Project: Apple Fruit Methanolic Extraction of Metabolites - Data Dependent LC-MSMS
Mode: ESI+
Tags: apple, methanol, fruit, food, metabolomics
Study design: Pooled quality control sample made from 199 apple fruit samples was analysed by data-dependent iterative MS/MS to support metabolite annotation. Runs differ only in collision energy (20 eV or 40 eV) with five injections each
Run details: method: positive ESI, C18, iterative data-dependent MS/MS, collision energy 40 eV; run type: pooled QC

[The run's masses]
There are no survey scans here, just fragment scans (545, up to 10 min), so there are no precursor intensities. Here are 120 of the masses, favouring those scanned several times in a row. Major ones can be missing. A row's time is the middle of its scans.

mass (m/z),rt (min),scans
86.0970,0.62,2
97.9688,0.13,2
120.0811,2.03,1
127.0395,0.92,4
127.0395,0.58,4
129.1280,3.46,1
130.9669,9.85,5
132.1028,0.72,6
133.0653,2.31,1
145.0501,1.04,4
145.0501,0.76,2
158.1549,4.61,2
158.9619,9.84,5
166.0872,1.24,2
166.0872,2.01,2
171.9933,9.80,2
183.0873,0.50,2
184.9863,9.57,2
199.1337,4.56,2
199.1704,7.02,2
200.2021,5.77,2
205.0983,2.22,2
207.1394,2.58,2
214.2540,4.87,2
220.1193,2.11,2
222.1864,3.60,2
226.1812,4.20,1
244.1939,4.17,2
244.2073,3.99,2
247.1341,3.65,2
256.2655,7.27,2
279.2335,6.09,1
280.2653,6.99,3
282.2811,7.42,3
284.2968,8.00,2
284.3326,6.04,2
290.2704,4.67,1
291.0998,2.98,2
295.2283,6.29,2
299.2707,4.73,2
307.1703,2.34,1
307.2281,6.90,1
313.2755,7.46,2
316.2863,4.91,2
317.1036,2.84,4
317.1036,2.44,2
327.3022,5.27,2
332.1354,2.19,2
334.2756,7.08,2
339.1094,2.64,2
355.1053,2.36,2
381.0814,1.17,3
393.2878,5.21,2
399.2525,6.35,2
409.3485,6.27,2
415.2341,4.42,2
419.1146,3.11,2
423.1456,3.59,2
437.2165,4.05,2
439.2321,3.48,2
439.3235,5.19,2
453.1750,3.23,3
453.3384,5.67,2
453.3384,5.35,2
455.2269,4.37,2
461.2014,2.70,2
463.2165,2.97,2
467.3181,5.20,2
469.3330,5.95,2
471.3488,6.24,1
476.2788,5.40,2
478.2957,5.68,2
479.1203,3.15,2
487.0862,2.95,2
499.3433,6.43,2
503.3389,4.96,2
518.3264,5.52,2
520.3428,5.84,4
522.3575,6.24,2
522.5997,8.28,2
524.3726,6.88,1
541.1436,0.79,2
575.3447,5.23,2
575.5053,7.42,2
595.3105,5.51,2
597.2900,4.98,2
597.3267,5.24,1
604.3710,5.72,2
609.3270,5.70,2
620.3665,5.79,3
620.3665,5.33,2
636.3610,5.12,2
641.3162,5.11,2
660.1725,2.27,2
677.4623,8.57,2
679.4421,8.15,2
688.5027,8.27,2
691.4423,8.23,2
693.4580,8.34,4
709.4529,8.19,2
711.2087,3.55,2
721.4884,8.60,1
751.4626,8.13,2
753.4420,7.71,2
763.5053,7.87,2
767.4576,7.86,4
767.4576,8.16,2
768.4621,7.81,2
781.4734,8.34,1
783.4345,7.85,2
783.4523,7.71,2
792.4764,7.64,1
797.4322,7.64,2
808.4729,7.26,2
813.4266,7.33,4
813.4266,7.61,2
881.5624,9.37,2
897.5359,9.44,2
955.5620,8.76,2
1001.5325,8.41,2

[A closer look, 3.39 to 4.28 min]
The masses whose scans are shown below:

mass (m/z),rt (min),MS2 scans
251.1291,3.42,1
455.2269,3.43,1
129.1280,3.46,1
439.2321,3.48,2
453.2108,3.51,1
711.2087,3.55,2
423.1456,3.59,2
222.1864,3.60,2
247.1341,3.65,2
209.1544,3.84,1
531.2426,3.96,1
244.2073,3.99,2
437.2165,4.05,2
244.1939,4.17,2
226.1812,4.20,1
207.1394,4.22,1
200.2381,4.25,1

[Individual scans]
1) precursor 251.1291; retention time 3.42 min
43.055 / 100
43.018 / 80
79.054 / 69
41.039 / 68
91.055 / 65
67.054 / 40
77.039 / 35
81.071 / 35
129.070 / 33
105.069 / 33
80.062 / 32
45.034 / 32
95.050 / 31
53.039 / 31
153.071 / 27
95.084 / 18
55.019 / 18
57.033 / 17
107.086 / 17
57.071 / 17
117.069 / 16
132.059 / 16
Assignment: Likely formula C14H18O4 ([M+H]+, ion C14H19O4+).
Annotated peaks: 153.071 C12H9+; 129.070 C10H9+ loss of C4H10O4; 117.069 C9H9+ loss of C5H10O4; 107.086 C8H11+ loss of C6H8O4; 105.069 C8H9+ loss of C6H10O4; 95.050 C6H7O+ loss of C8H12O3; 91.055 C7H7+ loss of C7H12O4; 81.071 C6H9+ loss of C8H10O4; 79.054 C6H7+ loss of C8H12O4; 77.039 C6H5+ loss of C8H14O4; 67.054 C5H7+ loss of C9H12O4; 57.071 C4H9+ loss of C10H10O4; 57.033 C3H5O+ loss of C11H14O3; 55.019 C3H3O+ loss of C11H16O3; 53.039 C4H5+ loss of C10H14O4; 45.034 C2H5O+; 43.055 C3H7+; 43.018 C2H3O+; 41.039 C3H5+

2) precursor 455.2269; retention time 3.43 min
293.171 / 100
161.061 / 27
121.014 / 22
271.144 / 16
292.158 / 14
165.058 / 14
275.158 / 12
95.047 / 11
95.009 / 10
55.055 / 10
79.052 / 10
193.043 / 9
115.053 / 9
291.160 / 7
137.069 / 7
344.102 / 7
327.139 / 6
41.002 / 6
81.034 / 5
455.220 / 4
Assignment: Likely formula C21H36O9 ([M+Na]+, ion C21H36NaO9+). A better scan would help confirm this.
Annotated peaks: 455.220 C21H36NaO9+ (precursor); 293.171 C15H26NaO4+ loss of C6H10O5; 121.014 C3H5O5+; 95.047 C4H8NaO+; 81.034 C5H5O+; 55.055 C4H7+; 41.002 C2HO+

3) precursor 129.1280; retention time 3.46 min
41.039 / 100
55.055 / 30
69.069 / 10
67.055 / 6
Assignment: Likely formula C8H16O ([M+H]+, ion C8H17O+).
Possible structures for C8H16O [M+H]+ (probability): 1-Octen-3-ol, C=CC(O)CCCCC 31%; CC(C)=CCCC(C)O 4%; none of these 65%
Annotated peaks: 69.069 C5H9+ loss of C3H8O; 55.055 C4H7+ loss of C4H10O; 41.039 C3H5+ loss of C5H12O

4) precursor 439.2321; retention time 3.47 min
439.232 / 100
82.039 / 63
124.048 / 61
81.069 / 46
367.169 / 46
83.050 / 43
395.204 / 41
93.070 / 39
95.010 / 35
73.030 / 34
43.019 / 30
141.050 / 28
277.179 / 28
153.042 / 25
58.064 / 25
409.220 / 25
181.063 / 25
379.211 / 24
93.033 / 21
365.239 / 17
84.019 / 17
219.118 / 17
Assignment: Tentative composition C21H36NaO8+.
Annotated peaks: 439.232 C21H36NaO8+ (precursor); 409.220 C20H34NaO7+ loss of CH2O; 395.204 C19H32NaO7+ loss of C2H4O; 277.179 C15H26NaO3+ loss of C6H10O5; 219.118 C17H15+; 95.010 C3H4NaO2+; 93.070 C7H9+; 93.033 C6H5O+; 83.050 C5H7O+; 81.069 C6H9+

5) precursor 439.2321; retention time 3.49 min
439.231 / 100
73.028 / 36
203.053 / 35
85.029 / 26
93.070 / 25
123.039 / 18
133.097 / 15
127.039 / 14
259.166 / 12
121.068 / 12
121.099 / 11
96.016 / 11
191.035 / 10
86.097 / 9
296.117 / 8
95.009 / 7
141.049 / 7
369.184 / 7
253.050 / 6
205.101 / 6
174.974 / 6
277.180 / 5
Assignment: Precursor loses C6H12O6 to 259.166. Low-mass fragments fit 133.097 C5H13N2O2+, 127.039 C6H7O3+, 93.070 C7H9+, 86.097 C5H12N+, 85.029 C4H5O2+, 73.028 C3H5O2+.

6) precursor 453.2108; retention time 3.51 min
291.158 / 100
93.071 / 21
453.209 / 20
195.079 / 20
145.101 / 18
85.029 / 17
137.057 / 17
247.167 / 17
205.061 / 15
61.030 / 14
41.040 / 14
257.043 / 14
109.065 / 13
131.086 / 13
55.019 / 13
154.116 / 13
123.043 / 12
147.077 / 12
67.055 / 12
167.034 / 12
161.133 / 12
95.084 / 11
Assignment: Tentative composition C21H34NaO9+. A better scan would help confirm this.
Annotated peaks: 453.209 C21H34NaO9+ (precursor); 247.167 C14H24NaO2+; 167.034 C8H7O4+; 161.133 C12H17+; 145.101 C11H13+; 137.057 C6H10NaO2+; 131.086 C10H11+; 123.043 C7H7O2+; 109.065 C7H9O+; 93.071 C7H9+; 85.029 C4H5O2+; 67.055 C5H7+; 55.019 C3H3O+

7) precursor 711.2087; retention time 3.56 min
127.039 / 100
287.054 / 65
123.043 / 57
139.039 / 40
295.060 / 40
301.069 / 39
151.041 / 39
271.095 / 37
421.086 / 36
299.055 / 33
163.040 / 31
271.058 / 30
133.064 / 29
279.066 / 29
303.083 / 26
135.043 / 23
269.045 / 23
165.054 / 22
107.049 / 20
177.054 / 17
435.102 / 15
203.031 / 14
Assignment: Low-mass fragments fit 139.039 C7H7O3+, 127.039 C6H7O3+.

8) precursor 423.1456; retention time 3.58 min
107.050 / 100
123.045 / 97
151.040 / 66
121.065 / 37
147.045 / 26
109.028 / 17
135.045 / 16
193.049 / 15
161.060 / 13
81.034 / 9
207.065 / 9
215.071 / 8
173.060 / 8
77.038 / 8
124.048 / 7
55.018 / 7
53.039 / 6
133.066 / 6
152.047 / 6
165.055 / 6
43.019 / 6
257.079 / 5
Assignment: Tentative composition C24H23O7+.
Annotated peaks: 215.071 C13H11O3+; 207.065 C11H11O4+; 193.049 C10H9O4+; 173.060 C11H9O2+; 165.055 C9H9O3+; 161.060 C10H9O2+; 151.040 C8H7O3+; 147.045 C9H7O2+; 133.066 C9H9O+; 123.045 C7H7O2+; 121.065 C8H9O+; 109.028 C6H5O2+; 107.050 C7H7O+; 81.034 C5H5O+; 77.038 C6H5+; 55.018 C3H3O+; 53.039 C4H5+

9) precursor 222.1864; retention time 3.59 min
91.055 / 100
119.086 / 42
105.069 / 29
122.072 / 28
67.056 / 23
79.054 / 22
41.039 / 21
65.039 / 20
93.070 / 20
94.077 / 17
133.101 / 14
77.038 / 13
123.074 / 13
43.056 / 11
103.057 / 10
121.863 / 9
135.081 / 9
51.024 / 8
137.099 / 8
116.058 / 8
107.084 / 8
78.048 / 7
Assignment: Composition C14H24NO+; not identified further.
Annotated peaks: 135.081 C9H11O+ loss of C5H13N; 133.101 C10H13+ loss of C4H11NO; 122.072 C8H10O+•; 119.086 C9H11+ loss of C5H13NO; 105.069 C8H9+ loss of C6H15NO; 93.070 C7H9+ loss of C7H15NO; 79.054 C6H7+ loss of C8H17NO; 77.038 C6H5+ loss of C8H19NO; 65.039 C5H5+ loss of C9H19NO; 51.024 C4H3+ loss of C10H21NO; 41.039 C3H5+ loss of C11H19NO

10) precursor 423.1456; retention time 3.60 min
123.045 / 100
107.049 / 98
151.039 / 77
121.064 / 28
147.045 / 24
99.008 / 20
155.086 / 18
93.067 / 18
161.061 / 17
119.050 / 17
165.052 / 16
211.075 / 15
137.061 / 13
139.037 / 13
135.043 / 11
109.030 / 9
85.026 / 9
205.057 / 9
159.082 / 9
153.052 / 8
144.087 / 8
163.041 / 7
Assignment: Tentative composition C24H23O7+.
Annotated peaks: 211.075 C14H11O2+; 155.086 C12H11+; 151.039 C8H7O3+; 147.045 C9H7O2+; 123.045 C7H7O2+; 121.064 C8H9O+; 119.050 C8H7O+; 107.049 C7H7O+; 99.008 C4H3O3+

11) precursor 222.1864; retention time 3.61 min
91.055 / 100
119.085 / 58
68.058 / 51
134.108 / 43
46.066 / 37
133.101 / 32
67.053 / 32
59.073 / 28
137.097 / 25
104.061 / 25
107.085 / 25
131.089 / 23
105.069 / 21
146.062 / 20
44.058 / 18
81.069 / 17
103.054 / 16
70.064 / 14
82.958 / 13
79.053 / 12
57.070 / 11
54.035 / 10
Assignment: Composition C14H24NO+; not identified further.
Annotated peaks: 137.097 C9H13O+ loss of C5H11N; 134.108 C10H14+•; 133.101 C10H13+ loss of C4H11NO; 119.085 C9H11+ loss of C5H13NO; 105.069 C8H9+ loss of C6H15NO; 104.061 C8H8+•; 103.054 C8H7+; 91.055 C7H7+ loss of C7H17NO; 81.069 C6H9+ loss of C8H15NO; 57.070 C4H9+ loss of C10H15NO; 46.066 C2H8N+ loss of C12H16O

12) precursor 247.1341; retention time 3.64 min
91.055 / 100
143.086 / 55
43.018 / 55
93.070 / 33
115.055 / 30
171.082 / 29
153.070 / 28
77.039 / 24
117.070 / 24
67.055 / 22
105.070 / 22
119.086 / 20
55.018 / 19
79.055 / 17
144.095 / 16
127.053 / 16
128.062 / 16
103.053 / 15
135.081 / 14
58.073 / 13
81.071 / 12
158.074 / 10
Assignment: Composition C15H19O3+; not identified further. Class: Prenol lipids.
Annotated peaks: 153.070 C12H9+; 143.086 C11H11+ loss of C4H8O3; 135.081 C9H11O+ loss of C6H8O2; 128.062 C10H8+•; 119.086 C9H11+ loss of C6H8O3; 117.070 C9H9+ loss of C6H10O3; 115.055 C9H7+ loss of C6H12O3; 105.070 C8H9+ loss of C7H10O3; 93.070 C7H9+ loss of C8H10O3; 91.055 C7H7+ loss of C8H12O3; 79.055 C6H7+ loss of C9H12O3; 77.039 C6H5+ loss of C9H14O3; 67.055 C5H7+ loss of C10H12O3; 55.018 C3H3O+ loss of C12H16O2; 43.018 C2H3O+

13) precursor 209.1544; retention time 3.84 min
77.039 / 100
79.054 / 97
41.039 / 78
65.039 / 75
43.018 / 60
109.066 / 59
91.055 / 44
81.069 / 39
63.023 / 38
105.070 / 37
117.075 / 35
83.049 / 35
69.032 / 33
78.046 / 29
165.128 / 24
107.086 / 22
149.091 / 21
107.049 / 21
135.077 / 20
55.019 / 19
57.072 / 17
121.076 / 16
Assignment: Composition C13H21O2+; not identified further.
Annotated peaks: 165.128 C11H17O+ loss of C2H4O; 109.066 C7H9O+ loss of C6H12O; 107.086 C8H11+ loss of C5H10O2; 107.049 C7H7O+ loss of C6H14O; 105.070 C8H9+ loss of C5H12O2; 91.055 C7H7+ loss of C6H14O2; 83.049 C5H7O+ loss of C8H14O; 79.054 C6H7+ loss of C7H14O2; 78.046 C6H6+•; 77.039 C6H5+ loss of C7H16O2; 65.039 C5H5+ loss of C8H16O2; 63.023 C5H3+ loss of C8H18O2; 43.018 C2H3O+ loss of C11H18O; 41.039 C3H5+ loss of C10H16O2

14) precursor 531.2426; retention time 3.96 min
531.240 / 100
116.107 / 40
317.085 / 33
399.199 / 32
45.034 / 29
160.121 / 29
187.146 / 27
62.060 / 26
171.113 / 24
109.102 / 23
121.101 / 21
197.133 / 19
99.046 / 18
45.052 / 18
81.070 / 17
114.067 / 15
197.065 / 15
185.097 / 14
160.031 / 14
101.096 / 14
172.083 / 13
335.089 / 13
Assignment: Precursor loses C5H8O4 to 399.199. Low-mass fragments fit 121.101 C9H13+, 116.107 C6H14NO+, 109.102 C8H13+, 101.096 C6H13O+, 81.070 C6H9+, 62.060 C2H8NO+.

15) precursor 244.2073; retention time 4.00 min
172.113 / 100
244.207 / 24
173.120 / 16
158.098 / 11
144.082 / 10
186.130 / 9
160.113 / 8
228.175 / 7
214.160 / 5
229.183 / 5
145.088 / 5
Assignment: Composition C17H26N+; not identified further.
Annotated peaks: 244.207 C17H26N+ (precursor); 228.175 C16H22N+ loss of CH4; 214.160 C15H20N+ loss of C2H6; 173.120 C12H15N+•; 172.113 C12H14N+ loss of C5H12; 160.113 C11H14N+ loss of C6H12; 144.082 C10H10N+ loss of C7H16

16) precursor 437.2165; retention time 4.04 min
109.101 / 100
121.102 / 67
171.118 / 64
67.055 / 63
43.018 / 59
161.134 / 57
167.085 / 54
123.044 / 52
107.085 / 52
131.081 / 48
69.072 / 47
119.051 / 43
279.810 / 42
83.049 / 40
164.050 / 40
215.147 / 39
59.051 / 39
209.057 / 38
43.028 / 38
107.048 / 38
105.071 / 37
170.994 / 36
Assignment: Tentative composition C21H34NaO8+.
Annotated peaks: 171.118 C13H15+; 167.085 C13H11+; 123.044 C7H7O2+; 121.102 C9H13+; 109.101 C8H13+; 107.085 C8H11+; 105.071 C8H9+; 83.049 C5H7O+; 67.055 C5H7+; 43.018 C2H3O+

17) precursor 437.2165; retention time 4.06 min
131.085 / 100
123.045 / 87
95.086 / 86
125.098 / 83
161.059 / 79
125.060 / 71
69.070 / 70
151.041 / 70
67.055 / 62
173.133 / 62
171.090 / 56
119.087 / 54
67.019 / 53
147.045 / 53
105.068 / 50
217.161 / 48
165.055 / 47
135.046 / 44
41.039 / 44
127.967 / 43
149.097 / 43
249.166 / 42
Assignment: Tentative composition C21H34NaO8+.
Annotated peaks: 173.133 C13H17+; 165.055 C9H9O3+; 161.059 C10H9O2+; 131.085 C10H11+; 125.060 C7H9O2+; 95.086 C7H11+; 69.070 C5H9+; 67.055 C5H7+; 67.019 C4H3O+; 41.039 C3H5+

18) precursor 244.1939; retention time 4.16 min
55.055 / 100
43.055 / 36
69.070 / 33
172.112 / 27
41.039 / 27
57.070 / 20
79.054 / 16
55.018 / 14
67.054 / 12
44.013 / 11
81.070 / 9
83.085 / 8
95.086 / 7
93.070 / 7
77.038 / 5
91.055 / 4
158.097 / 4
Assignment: Low-mass fragments fit 172.112 C12H14N+, 43.055 C3H7+, 41.039 C3H5+.

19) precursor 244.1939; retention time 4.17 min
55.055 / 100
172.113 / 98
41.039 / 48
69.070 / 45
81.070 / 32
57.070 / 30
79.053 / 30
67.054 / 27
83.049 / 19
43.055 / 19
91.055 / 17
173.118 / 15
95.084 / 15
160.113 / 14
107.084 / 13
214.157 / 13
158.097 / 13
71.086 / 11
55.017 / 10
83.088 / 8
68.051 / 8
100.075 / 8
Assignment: Low-mass fragments fit 172.113 C12H14N+, 43.055 C3H7+, 41.039 C3H5+.

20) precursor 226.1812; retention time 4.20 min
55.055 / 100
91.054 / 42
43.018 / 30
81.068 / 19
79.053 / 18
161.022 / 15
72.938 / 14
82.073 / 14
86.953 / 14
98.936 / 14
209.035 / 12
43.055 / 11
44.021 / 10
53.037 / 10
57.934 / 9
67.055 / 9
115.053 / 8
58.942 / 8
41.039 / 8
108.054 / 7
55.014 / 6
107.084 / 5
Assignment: Composition C13H24NO2+; not identified further.
Annotated peaks: 91.054 C7H7+; 67.055 C5H7+ loss of C8H17NO2; 55.055 C4H7+ loss of C9H17NO2; 43.018 C2H3O+ loss of C11H21NO; 41.039 C3H5+ loss of C10H19NO2

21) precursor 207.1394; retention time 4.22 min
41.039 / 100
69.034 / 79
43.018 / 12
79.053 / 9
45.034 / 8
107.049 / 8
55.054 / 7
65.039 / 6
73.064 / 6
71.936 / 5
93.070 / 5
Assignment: Tentative composition C13H19O2+.
Annotated peaks: 107.049 C7H7O+ loss of C6H12O; 93.070 C7H9+ loss of C6H10O2; 73.064 C4H9O+ loss of C9H10O; 69.034 C4H5O+ loss of C9H14O; 65.039 C5H5+ loss of C8H14O2; 55.054 C4H7+ loss of C9H12O2; 45.034 C2H5O+ loss of C11H14O; 43.018 C2H3O+ loss of C11H16O; 41.039 C3H5+ loss of C10H14O2

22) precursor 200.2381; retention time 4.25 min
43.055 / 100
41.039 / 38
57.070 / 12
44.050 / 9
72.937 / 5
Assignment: Composition C13H30N+; not identified further. Class: Organonitrogen compounds.
Annotated peaks: 57.070 C4H9+ loss of C9H21N; 44.050 C2H6N+ loss of C11H24; 43.055 C3H7+ loss of C10H23N; 41.039 C3H5+

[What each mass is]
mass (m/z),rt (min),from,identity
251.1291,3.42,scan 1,probably C14H18O4 [M+H]+
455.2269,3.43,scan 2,probably C21H36O9 [M+Na]+
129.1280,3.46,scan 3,probably C8H16O [M+H]+
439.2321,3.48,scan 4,tentatively C21H36NaO8+
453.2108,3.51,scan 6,tentatively C21H34NaO9+
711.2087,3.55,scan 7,not assigned
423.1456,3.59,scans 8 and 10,tentatively C24H23O7+
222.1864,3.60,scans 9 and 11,C14H24NO+
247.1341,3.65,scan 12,C15H19O3+
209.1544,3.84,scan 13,C13H21O2+
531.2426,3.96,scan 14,not assigned
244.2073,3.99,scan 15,C17H26N+
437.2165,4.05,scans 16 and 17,tentatively C21H34NaO8+
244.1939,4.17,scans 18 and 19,not assigned
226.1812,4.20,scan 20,C13H24NO2+
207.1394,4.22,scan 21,tentatively C13H19O2+
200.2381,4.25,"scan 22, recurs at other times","C13H30N+ (perhaps background, or a peak's tail)"